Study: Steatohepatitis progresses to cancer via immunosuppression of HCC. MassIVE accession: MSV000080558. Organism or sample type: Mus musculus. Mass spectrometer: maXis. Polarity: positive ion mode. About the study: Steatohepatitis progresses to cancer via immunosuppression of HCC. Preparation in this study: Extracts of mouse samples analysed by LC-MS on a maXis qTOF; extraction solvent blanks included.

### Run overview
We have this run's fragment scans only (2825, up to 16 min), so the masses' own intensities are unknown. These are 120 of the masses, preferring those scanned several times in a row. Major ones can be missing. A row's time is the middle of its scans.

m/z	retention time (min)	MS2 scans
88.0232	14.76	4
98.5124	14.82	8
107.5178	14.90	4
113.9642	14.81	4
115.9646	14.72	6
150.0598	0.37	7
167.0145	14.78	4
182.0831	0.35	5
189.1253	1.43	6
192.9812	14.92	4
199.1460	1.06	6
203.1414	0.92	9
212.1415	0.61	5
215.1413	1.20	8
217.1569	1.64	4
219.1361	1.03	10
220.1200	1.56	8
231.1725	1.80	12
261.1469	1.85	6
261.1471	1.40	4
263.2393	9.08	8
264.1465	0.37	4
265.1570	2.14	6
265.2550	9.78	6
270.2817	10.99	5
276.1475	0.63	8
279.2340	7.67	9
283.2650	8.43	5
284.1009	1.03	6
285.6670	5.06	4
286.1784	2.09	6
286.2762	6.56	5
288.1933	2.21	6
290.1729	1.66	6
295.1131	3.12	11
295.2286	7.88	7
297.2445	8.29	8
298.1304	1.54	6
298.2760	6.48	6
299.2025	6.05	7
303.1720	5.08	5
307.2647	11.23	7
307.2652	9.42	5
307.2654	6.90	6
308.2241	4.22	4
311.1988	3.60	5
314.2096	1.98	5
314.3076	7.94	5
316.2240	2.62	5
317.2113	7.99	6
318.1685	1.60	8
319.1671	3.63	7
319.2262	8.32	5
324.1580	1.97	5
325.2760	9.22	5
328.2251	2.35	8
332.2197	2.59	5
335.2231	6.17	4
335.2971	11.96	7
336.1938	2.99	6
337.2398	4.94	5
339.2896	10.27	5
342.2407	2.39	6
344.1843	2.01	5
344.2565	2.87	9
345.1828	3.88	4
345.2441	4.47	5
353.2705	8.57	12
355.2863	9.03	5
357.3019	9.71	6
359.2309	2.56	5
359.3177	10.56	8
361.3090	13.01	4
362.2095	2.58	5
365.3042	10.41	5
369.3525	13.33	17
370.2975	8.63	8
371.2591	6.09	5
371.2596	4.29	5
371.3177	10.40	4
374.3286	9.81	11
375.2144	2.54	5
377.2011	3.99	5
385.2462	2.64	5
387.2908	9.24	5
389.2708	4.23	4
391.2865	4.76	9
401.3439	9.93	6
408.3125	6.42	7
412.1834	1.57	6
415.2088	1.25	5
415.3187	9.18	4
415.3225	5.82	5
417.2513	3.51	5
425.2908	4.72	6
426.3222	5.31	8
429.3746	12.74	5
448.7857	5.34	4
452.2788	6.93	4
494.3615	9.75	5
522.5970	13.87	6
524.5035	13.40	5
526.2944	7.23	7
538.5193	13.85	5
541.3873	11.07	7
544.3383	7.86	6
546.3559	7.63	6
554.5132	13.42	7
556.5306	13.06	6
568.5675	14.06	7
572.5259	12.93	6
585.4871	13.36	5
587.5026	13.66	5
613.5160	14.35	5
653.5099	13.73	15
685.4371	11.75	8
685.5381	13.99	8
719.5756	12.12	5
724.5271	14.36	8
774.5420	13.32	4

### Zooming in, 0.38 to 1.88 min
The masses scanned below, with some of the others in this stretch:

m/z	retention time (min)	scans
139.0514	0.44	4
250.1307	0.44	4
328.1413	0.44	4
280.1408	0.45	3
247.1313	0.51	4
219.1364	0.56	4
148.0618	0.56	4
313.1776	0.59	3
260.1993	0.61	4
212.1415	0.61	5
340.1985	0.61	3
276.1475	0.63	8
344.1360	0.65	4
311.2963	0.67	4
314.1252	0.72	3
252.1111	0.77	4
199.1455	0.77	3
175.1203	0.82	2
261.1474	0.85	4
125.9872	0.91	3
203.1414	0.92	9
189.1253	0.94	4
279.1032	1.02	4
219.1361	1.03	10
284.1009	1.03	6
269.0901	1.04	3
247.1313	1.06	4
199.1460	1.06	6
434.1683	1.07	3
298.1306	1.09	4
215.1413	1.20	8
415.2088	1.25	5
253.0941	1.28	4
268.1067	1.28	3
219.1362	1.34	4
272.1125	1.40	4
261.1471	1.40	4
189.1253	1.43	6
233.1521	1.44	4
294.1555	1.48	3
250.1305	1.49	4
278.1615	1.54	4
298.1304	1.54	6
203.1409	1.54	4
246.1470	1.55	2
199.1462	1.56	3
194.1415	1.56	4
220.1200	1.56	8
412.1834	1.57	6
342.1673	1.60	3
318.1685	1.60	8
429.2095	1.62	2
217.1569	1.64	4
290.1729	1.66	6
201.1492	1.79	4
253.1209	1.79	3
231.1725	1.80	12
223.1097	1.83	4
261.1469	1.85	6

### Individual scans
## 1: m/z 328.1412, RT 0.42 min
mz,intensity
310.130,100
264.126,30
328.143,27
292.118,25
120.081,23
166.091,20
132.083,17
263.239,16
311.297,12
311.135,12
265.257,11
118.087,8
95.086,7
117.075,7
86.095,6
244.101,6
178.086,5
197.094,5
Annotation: Ion C15H22NO7+, likely [M+H]+ of C15H21NO7; structure open. Confidence 0.90.
Structure candidates for C15H21NO7 [M+H]+, most likely first: O=CC(NC(Cc1ccccc1)C(=O)O)C(O)C(O)C(O)CO: 14%; none of these: 86%
Peaks: 328.143 = C15H22NO7+ (precursor); 310.130 = C15H20NO6+; 292.118 = C15H18NO5+; 264.126 = C14H18NO4+; 244.101 = C14H14NO3+; 178.086 = C10H12NO2+; 132.083 = C9H10N+; 120.081 = C8H10N+; 118.087 = C5H12NO2+; 95.086 = C7H11+

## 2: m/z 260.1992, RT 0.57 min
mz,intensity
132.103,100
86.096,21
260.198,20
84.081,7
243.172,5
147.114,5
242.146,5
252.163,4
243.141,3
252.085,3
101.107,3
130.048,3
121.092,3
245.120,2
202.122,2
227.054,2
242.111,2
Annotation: Ion C12H26N3O3+, likely [M+H]+ of C12H25N3O3; structure open. Confidence 0.94.
Peaks: 260.198 = C12H26N3O3+ (precursor); 243.172 = C12H23N2O3+; 147.114 = C6H15N2O2+; 132.103 = C6H14NO2+; 86.096 = C5H12N+; 84.081 = C5H10N+

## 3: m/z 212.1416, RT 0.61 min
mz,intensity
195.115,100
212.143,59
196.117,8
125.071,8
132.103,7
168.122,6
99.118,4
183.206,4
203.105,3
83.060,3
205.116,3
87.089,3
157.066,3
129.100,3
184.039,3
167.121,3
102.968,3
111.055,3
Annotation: Composition C10H18N3O2+; not identified further. Confidence 0.99.
Structure candidates for C10H17N3O2 [M+H]+, most likely first: NCCCC1NC(=O)C2CCCN2C1=O: 28%; none of these: 72%
Peaks: 212.143 = C10H18N3O2+ (precursor); 195.115 = C10H15N2O2+; 132.103 = C6H14NO2+; 125.071 = C6H9N2O+; 99.118 = C7H15+

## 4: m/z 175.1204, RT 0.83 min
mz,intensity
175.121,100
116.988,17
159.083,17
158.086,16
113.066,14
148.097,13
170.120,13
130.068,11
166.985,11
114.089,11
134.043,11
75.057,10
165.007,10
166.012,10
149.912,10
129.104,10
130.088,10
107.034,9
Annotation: Tentative composition C6H15N4O2+. A better scan would help confirm this.

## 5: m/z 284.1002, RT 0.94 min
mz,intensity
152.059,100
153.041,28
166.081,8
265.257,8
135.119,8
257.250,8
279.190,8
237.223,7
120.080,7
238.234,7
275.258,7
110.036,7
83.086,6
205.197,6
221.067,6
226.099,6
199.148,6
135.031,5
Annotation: Ion C10H14N5O5+, likely [M+H]+ of C10H13N5O5; structure open. Confidence 0.90.
Structure candidates for C10H13N5O5 [M+H]+, most likely first: Guanosine, Nc1nc2c(ncn2C2OC(CO)C(O)C2O)c(=O)[nH]1: 26%; Crotonoside, Nc1nc(O)nc2c1ncn2C1OC(CO)C(O)C1O: 3%; none of these: 71%
Peaks: 221.067 = C9H9N4O3+; 153.041 = C5H5N4O2+; 120.080 = C8H10N+; 110.036 = C4H4N3O+; 83.086 = C6H11+

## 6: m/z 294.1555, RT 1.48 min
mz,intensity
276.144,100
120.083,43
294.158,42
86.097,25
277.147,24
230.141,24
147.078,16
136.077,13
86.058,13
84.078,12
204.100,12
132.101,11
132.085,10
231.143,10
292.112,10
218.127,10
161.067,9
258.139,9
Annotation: Ion C12H24NO7+, likely [M+H]+ of C12H23NO7; structure open. A better scan would help confirm this. Confidence 0.77.
Structure candidates for C12H23NO7 [M+H]+, most likely first: CC(C)CC(NC(C=O)C(O)C(O)C(O)CO)C(=O)O: 8%; CC(C)CC(NCC(=O)C(O)C(O)C(O)CO)C(=O)O: 3%; none of these: 89%
Peaks: 294.158 = C12H24NO7+ (precursor); 276.144 = C12H22NO6+; 230.141 = C11H20NO4+; 136.077 = C8H10NO+; 132.101 = C6H14NO2+; 120.083 = C8H10N+; 86.097 = C5H12N+

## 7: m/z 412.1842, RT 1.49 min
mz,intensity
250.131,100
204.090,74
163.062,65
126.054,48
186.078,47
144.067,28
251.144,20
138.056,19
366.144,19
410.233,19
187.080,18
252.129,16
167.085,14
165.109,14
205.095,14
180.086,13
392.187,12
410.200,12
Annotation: Tentative composition C16H30NO11+. Confidence 0.58.
Structure candidates for C16H29NO11 [M+H]+, most likely first: CCOC1OC(CO)C(O)C(OC2OC(CO)C(O)C(O)C2NC(C)=O)C1O: 19%; COC1OC(CO)C(OC2OC(CO)C(O)C(O)C2OC)C(O)C1NC(C)=O: 5%; none of these: 76%
Peaks: 366.144 = C14H24NO10+; 250.131 = C10H20NO6+; 204.090 = C8H14NO5+; 186.078 = C8H12NO4+; 180.086 = C6H14NO5+; 167.085 = C13H11+; 163.062 = C6H11O5+; 144.067 = C6H10NO3+; 138.056 = C7H8NO2+; 126.054 = C6H8NO2+

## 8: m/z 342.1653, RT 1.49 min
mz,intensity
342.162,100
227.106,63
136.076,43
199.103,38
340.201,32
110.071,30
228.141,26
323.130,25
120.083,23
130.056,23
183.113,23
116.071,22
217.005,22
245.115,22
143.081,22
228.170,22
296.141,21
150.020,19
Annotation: Fragments with one fitting formula: 116.071 C5H10NO2+. No confident formula. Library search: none.

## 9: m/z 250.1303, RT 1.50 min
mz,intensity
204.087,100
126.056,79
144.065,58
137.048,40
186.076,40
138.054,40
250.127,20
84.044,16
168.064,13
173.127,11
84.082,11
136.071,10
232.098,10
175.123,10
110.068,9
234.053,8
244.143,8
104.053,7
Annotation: [M+H]+ of C10H19NO6; best candidate, uncertain: CCOC1OC(CO)C(O)C(O)C1NC(C)=O. Confidence 0.57. Likely class: Organooxygen compounds.
Structure candidates for C10H19NO6 [M+H]+, most likely first: CCOC1OC(CO)C(O)C(O)C1NC(C)=O: 57%; none of these: 43%
Peaks: 204.087 = C8H14NO5+; 186.076 = C8H12NO4+; 144.065 = C6H10NO3+; 138.054 = C7H8NO2+; 126.056 = C6H8NO2+; 84.082 = C5H10N+; 84.044 = C4H6NO+

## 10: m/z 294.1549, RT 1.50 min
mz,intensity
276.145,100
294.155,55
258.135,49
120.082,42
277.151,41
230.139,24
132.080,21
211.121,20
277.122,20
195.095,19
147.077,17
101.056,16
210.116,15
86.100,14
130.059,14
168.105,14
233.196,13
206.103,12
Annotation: Ion C12H24NO7+, likely [M+H]+ of C12H23NO7; structure open. A better scan would help confirm this. Confidence 0.72.
Structure candidates for C12H23NO7 [M+H]+, most likely first: CC(C)CC(NC(C=O)C(O)C(O)C(O)CO)C(=O)O: 7%; CC(C)CC(NCC(=O)C(O)C(O)C(O)CO)C(=O)O: 3%; none of these: 90%
Peaks: 294.155 = C12H24NO7+ (precursor); 276.145 = C12H22NO6+; 258.135 = C12H20NO5+; 230.139 = C11H20NO4+; 210.116 = C11H16NO3+; 206.103 = C8H16NO5+; 168.105 = C9H14NO2+; 132.080 = C9H10N+; 120.082 = C8H10N+

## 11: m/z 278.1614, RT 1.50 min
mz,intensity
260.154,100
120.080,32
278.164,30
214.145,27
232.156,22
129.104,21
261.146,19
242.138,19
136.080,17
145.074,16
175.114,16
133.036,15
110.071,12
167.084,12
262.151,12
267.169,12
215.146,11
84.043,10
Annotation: Composition C12H24NO6+; not identified further. A better scan would help confirm this.

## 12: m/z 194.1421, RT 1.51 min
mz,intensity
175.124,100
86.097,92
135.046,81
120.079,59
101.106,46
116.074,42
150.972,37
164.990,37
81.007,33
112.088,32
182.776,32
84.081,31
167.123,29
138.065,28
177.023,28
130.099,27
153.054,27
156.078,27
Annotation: Fragments with one fitting formula: 101.106 C5H13N2+, 86.097 C5H12N+. Commonly read as 86.097 (leucine or isoleucine immonium), though other structures fit. No confident formula. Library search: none.

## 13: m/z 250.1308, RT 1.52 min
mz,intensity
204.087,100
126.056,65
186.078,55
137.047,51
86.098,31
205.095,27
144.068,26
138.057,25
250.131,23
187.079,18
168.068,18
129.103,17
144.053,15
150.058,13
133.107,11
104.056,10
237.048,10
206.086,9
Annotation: [M+H]+ of C10H19NO6; best candidate, uncertain: CCOC1OC(CO)C(O)C(O)C1NC(C)=O. Confidence 0.55.
Structure candidates for C10H19NO6 [M+H]+, most likely first: CCOC1OC(CO)C(O)C(O)C1NC(C)=O: 55%; none of these: 45%
Peaks: 250.131 = C10H20NO6+ (precursor); 204.087 = C8H14NO5+; 186.078 = C8H12NO4+; 168.068 = C8H10NO3+; 144.068 = C6H10NO3+; 138.057 = C7H8NO2+; 126.056 = C6H8NO2+; 86.098 = C5H12N+

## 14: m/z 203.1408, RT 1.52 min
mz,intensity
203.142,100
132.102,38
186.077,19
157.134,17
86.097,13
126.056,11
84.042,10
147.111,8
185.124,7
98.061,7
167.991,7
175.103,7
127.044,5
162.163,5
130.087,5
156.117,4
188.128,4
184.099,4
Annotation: Ion C9H19N2O3+, likely [M+H]+ of C9H18N2O3; structure open.

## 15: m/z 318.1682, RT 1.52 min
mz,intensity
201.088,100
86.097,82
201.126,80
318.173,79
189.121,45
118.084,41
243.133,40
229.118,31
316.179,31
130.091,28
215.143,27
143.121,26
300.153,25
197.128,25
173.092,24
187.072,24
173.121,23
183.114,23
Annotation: Fragments with one fitting formula: 86.097 C5H12N+. Commonly read as 86.097 (leucine or isoleucine immonium), though other structures fit. No confident formula. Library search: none.

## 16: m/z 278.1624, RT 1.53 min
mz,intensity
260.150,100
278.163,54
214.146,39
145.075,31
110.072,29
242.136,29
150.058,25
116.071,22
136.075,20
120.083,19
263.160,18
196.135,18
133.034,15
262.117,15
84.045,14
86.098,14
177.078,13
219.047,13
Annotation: Ion C12H24NO6+, likely [M+H]+ of C12H23NO6; structure open. A better scan would help confirm this. Confidence 0.91.
Peaks: 278.163 = C12H24NO6+ (precursor); 260.150 = C12H22NO5+; 214.146 = C11H20NO3+; 196.135 = C11H18NO2+; 177.078 = C7H13O5+; 136.075 = C8H10NO+; 120.083 = C8H10N+; 116.071 = C5H10NO2+; 86.098 = C5H12N+; 84.045 = C4H6NO+

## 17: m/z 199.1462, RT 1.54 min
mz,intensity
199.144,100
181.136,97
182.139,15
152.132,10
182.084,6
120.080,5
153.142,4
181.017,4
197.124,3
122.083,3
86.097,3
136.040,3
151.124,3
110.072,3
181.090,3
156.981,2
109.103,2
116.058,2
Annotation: Tentative composition C10H19N2O2+. Confidence 0.85.
Peaks: 199.144 = C10H19N2O2+ (precursor); 181.136 = C10H17N2O+; 120.080 = C8H10N+

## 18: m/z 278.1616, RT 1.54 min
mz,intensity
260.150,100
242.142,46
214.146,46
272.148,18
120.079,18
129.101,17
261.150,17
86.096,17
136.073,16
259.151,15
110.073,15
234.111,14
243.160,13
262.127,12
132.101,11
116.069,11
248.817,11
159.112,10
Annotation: Ion C12H24NO6+, likely [M+H]+ of C12H23NO6; structure open. A better scan would help confirm this. Confidence 0.92.
Peaks: 262.127 = C11H20NO6+; 260.150 = C12H22NO5+; 242.142 = C12H20NO4+; 214.146 = C11H20NO3+; 132.101 = C6H14NO2+; 86.096 = C5H12N+

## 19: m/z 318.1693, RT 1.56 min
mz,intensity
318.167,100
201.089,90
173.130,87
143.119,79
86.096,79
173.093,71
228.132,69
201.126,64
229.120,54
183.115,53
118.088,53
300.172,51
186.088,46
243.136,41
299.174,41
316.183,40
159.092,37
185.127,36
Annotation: Ion C13H24N3O6+, likely [M+H]+ of C13H23N3O6; structure open. A better scan would help confirm this. Confidence 0.89.
Peaks: 318.167 = C13H24N3O6+ (precursor); 243.136 = C11H19N2O4+; 229.120 = C10H17N2O4+; 201.089 = C8H13N2O4+; 186.088 = C7H12N3O3+; 183.115 = C9H15N2O2+; 173.130 = C8H17N2O2+; 173.093 = C7H13N2O3+; 159.092 = C10H11N2+; 143.119 = C7H15N2O+; 118.088 = C5H12NO2+; 86.096 = C5H12N+

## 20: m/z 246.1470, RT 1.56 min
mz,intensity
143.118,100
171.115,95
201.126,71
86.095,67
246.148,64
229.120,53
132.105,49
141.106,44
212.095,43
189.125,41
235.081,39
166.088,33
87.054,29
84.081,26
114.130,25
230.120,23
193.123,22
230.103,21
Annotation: Ion C10H20N3O4+, likely [M+H]+ of C10H19N3O4; structure open. Confidence 0.82. Likely class: Carboxylic acids and derivatives.
Structure candidates for C10H19N3O4 [M+H]+, most likely first: Gly-Leu-Gly, CC(C)CC(NC(=O)CN)C(=O)NCC(=O)O: 21%; none of these: 79%
Peaks: 246.148 = C10H20N3O4+ (precursor); 229.120 = C10H17N2O4+; 201.126 = C9H17N2O3+; 189.125 = C8H17N2O3+; 171.115 = C8H15N2O2+; 166.088 = C9H12NO2+; 143.118 = C7H15N2O+; 114.130 = C7H16N+; 87.054 = C3H7N2O+; 86.095 = C5H12N+; 84.081 = C5H10N+

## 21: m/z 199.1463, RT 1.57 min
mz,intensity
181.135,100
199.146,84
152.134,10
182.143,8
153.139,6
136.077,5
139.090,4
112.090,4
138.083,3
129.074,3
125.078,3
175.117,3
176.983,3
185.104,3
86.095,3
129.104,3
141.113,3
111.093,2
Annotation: Tentative composition C10H19N2O2+. Confidence 0.85.
Peaks: 199.146 = C10H19N2O2+ (precursor); 181.135 = C10H17N2O+; 153.139 = C9H17N2+; 136.077 = C8H10NO+

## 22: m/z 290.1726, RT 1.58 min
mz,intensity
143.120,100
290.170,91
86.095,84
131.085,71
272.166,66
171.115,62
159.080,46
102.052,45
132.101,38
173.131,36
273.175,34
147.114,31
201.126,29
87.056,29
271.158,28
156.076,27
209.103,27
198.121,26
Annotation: Tentative composition C12H24N3O5+. Confidence 0.66.
Structure candidates for C12H23N3O5 [M+H]+, most likely first: Ser-Ala-Ile, CCC(C)C(NC(=O)C(C)NC(=O)C(N)CO)C(=O)O: 14%; Leu-Gly-Thr, CC(C)CC(N)C(=O)NCC(=O)NC(C(=O)O)C(C)O: 12%; Gly-Ile-Thr, CCC(C)C(NC(=O)CN)C(=O)NC(C(=O)O)C(C)O: 8%; Ile-Gly-Thr, CCC(C)C(N)C(=O)NCC(=O)NC(C(=O)O)C(C)O: 4%; Thr-Gly-Ile, CCC(C)C(NC(=O)CNC(=O)C(N)C(C)O)C(=O)O: 3%; none of these: 59%
Peaks: 290.170 = C12H24N3O5+ (precursor); 201.126 = C9H17N2O3+; 173.131 = C8H17N2O2+; 171.115 = C8H15N2O2+; 156.076 = C6H10N3O2+; 147.114 = C6H15N2O2+; 143.120 = C7H15N2O+; 132.101 = C6H14NO2+; 131.085 = C10H11+; 87.056 = C3H7N2O+; 86.095 = C5H12N+

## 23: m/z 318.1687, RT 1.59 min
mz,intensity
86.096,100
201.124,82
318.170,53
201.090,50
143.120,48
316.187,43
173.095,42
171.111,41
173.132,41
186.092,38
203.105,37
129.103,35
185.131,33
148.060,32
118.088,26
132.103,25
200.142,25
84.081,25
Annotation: Ion C13H24N3O6+, likely [M+H]+ of C13H23N3O6; structure open. A better scan would help confirm this. Confidence 0.89.
Peaks: 318.170 = C13H24N3O6+ (precursor); 203.105 = C8H15N2O4+; 201.124 = C9H17N2O3+; 200.142 = C9H18N3O2+; 186.092 = C12H12NO+; 185.131 = C9H17N2O2+; 148.060 = C5H10NO4+; 143.120 = C7H15N2O+; 132.103 = C6H14NO2+; 129.103 = C6H13N2O+; 118.088 = C5H12NO2+; 86.096 = C5H12N+; 84.081 = C5H10N+

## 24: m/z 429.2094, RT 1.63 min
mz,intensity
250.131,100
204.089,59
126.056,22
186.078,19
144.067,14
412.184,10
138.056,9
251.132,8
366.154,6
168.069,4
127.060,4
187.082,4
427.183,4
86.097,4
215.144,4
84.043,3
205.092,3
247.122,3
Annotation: Ion C16H33N2O11+, likely [M+NH4]+ of C16H29NO11; structure open. Confidence 0.95.
Structure candidates for C16H29NO11 [M+NH4]+, most likely first: CCOC1OC(CO)C(O)C(OC2OC(CO)C(O)C(O)C2O)C1NC(C)=O (in silico): 19%; none of these: 81%
Peaks: 412.184 = C16H30NO11+; 250.131 = C10H20NO6+; 204.089 = C8H14NO5+; 186.078 = C8H12NO4+; 144.067 = C6H10NO3+; 138.056 = C7H8NO2+; 126.056 = C6H8NO2+

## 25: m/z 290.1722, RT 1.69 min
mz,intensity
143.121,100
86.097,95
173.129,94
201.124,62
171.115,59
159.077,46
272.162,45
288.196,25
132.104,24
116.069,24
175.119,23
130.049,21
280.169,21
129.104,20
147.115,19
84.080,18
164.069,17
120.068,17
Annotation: Ion C12H24N3O5+, likely [M+H]+ of C12H23N3O5; structure open. Confidence 0.93.
Peaks: 272.162 = C12H22N3O4+; 201.124 = C9H17N2O3+; 173.129 = C8H17N2O2+; 171.115 = C8H15N2O2+; 159.077 = C6H11N2O3+; 147.115 = C6H15N2O2+; 143.121 = C7H15N2O+; 132.104 = C6H14NO2+; 130.049 = C5H8NO3+; 129.104 = C6H13N2O+; 86.097 = C5H12N+; 84.080 = C5H10N+

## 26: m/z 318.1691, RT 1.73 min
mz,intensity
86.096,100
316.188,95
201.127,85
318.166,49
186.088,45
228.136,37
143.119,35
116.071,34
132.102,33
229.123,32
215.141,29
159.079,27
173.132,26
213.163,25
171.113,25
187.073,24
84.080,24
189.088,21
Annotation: Ion C13H24N3O6+, likely [M+H]+ of C13H23N3O6; structure open. Confidence 0.93.
Peaks: 318.166 = C13H24N3O6+ (precursor); 228.136 = C10H18N3O3+; 215.141 = C10H19N2O3+; 213.163 = C11H21N2O2+; 189.088 = C7H13N2O4+; 187.073 = C7H11N2O4+; 186.088 = C7H12N3O3+; 171.113 = C8H15N2O2+; 159.079 = C6H11N2O3+; 143.119 = C7H15N2O+; 132.102 = C6H14NO2+; 116.071 = C5H10NO2+; 86.096 = C5H12N+; 84.080 = C5H10N+

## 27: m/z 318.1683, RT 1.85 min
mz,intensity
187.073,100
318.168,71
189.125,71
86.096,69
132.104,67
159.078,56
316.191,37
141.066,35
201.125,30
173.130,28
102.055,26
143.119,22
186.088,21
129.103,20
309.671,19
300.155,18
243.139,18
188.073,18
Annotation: Ion C13H24N3O6+, likely [M+H]+ of C13H23N3O6; structure open. Confidence 0.96.
Peaks: 318.168 = C13H24N3O6+ (precursor); 300.155 = C13H22N3O5+; 201.125 = C9H17N2O3+; 189.125 = C8H17N2O3+; 188.073 = C11H10NO2+; 187.073 = C7H11N2O4+; 186.088 = C7H12N3O3+; 173.130 = C8H17N2O2+; 159.078 = C6H11N2O3+; 143.119 = C7H15N2O+; 141.066 = C6H9N2O2+; 132.104 = C6H14NO2+; 129.103 = C6H13N2O+; 102.055 = C4H8NO2+; 86.096 = C5H12N+

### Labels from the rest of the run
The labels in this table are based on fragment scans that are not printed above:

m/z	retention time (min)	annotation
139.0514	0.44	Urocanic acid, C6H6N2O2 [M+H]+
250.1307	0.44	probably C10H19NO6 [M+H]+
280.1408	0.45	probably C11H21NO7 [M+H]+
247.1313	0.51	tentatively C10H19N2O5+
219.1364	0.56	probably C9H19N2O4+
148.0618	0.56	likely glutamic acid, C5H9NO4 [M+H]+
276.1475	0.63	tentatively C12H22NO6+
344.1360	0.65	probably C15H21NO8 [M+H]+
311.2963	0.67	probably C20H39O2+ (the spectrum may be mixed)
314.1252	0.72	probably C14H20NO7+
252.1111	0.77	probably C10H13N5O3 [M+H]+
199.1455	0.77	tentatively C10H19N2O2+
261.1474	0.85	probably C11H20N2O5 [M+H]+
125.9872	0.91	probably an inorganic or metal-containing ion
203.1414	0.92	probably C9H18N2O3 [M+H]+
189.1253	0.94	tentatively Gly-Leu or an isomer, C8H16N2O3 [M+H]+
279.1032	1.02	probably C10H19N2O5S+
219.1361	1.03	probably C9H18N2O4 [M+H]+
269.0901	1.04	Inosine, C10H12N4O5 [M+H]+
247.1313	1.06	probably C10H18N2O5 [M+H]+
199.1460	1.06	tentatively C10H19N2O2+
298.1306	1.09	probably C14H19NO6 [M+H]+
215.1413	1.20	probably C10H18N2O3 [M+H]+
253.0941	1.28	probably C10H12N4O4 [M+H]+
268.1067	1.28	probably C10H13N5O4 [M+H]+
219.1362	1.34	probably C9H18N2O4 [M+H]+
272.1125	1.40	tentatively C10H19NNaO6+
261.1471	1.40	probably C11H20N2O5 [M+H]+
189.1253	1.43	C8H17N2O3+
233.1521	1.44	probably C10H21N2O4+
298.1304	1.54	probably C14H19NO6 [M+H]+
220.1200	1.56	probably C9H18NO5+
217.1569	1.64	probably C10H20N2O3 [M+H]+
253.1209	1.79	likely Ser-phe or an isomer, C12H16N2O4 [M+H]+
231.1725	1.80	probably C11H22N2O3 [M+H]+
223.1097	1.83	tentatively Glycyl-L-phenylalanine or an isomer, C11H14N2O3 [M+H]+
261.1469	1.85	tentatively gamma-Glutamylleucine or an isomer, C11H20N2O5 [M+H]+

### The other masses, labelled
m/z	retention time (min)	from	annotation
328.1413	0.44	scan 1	probably C15H21NO7 [M+H]+
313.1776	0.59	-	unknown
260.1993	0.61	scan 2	probably C12H25N3O3 [M+H]+
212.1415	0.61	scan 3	C10H18N3O2+
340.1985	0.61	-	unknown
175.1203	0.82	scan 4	tentatively C6H15N4O2+
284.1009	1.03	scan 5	probably C10H13N5O5 [M+H]+
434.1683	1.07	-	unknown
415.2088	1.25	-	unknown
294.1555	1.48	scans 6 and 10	probably C12H23NO7 [M+H]+
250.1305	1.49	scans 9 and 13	tentatively CCOC1OC(CO)C(O)C(O)C1NC(C)=O, C10H19NO6 [M+H]+
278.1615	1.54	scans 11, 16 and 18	probably C12H23NO6 [M+H]+
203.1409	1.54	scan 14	probably C9H18N2O3 [M+H]+
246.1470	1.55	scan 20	probably C10H19N3O4 [M+H]+
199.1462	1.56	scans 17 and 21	tentatively C10H19N2O2+
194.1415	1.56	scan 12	unknown
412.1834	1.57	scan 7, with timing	probably [M+H]+ of the molecule that gives 429.2095 (C16H29NO11)
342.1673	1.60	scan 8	unknown
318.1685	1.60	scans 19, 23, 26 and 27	probably C13H23N3O6 [M+H]+
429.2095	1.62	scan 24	probably C16H29NO11 [M+NH4]+
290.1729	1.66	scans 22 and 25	probably C12H23N3O5 [M+H]+
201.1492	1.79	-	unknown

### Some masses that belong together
- At 1.62 min, 2 masses probably come from one molecule, C16H29NO11: 429.2095 [M+NH4]+ and 412.1834 [M+H]+.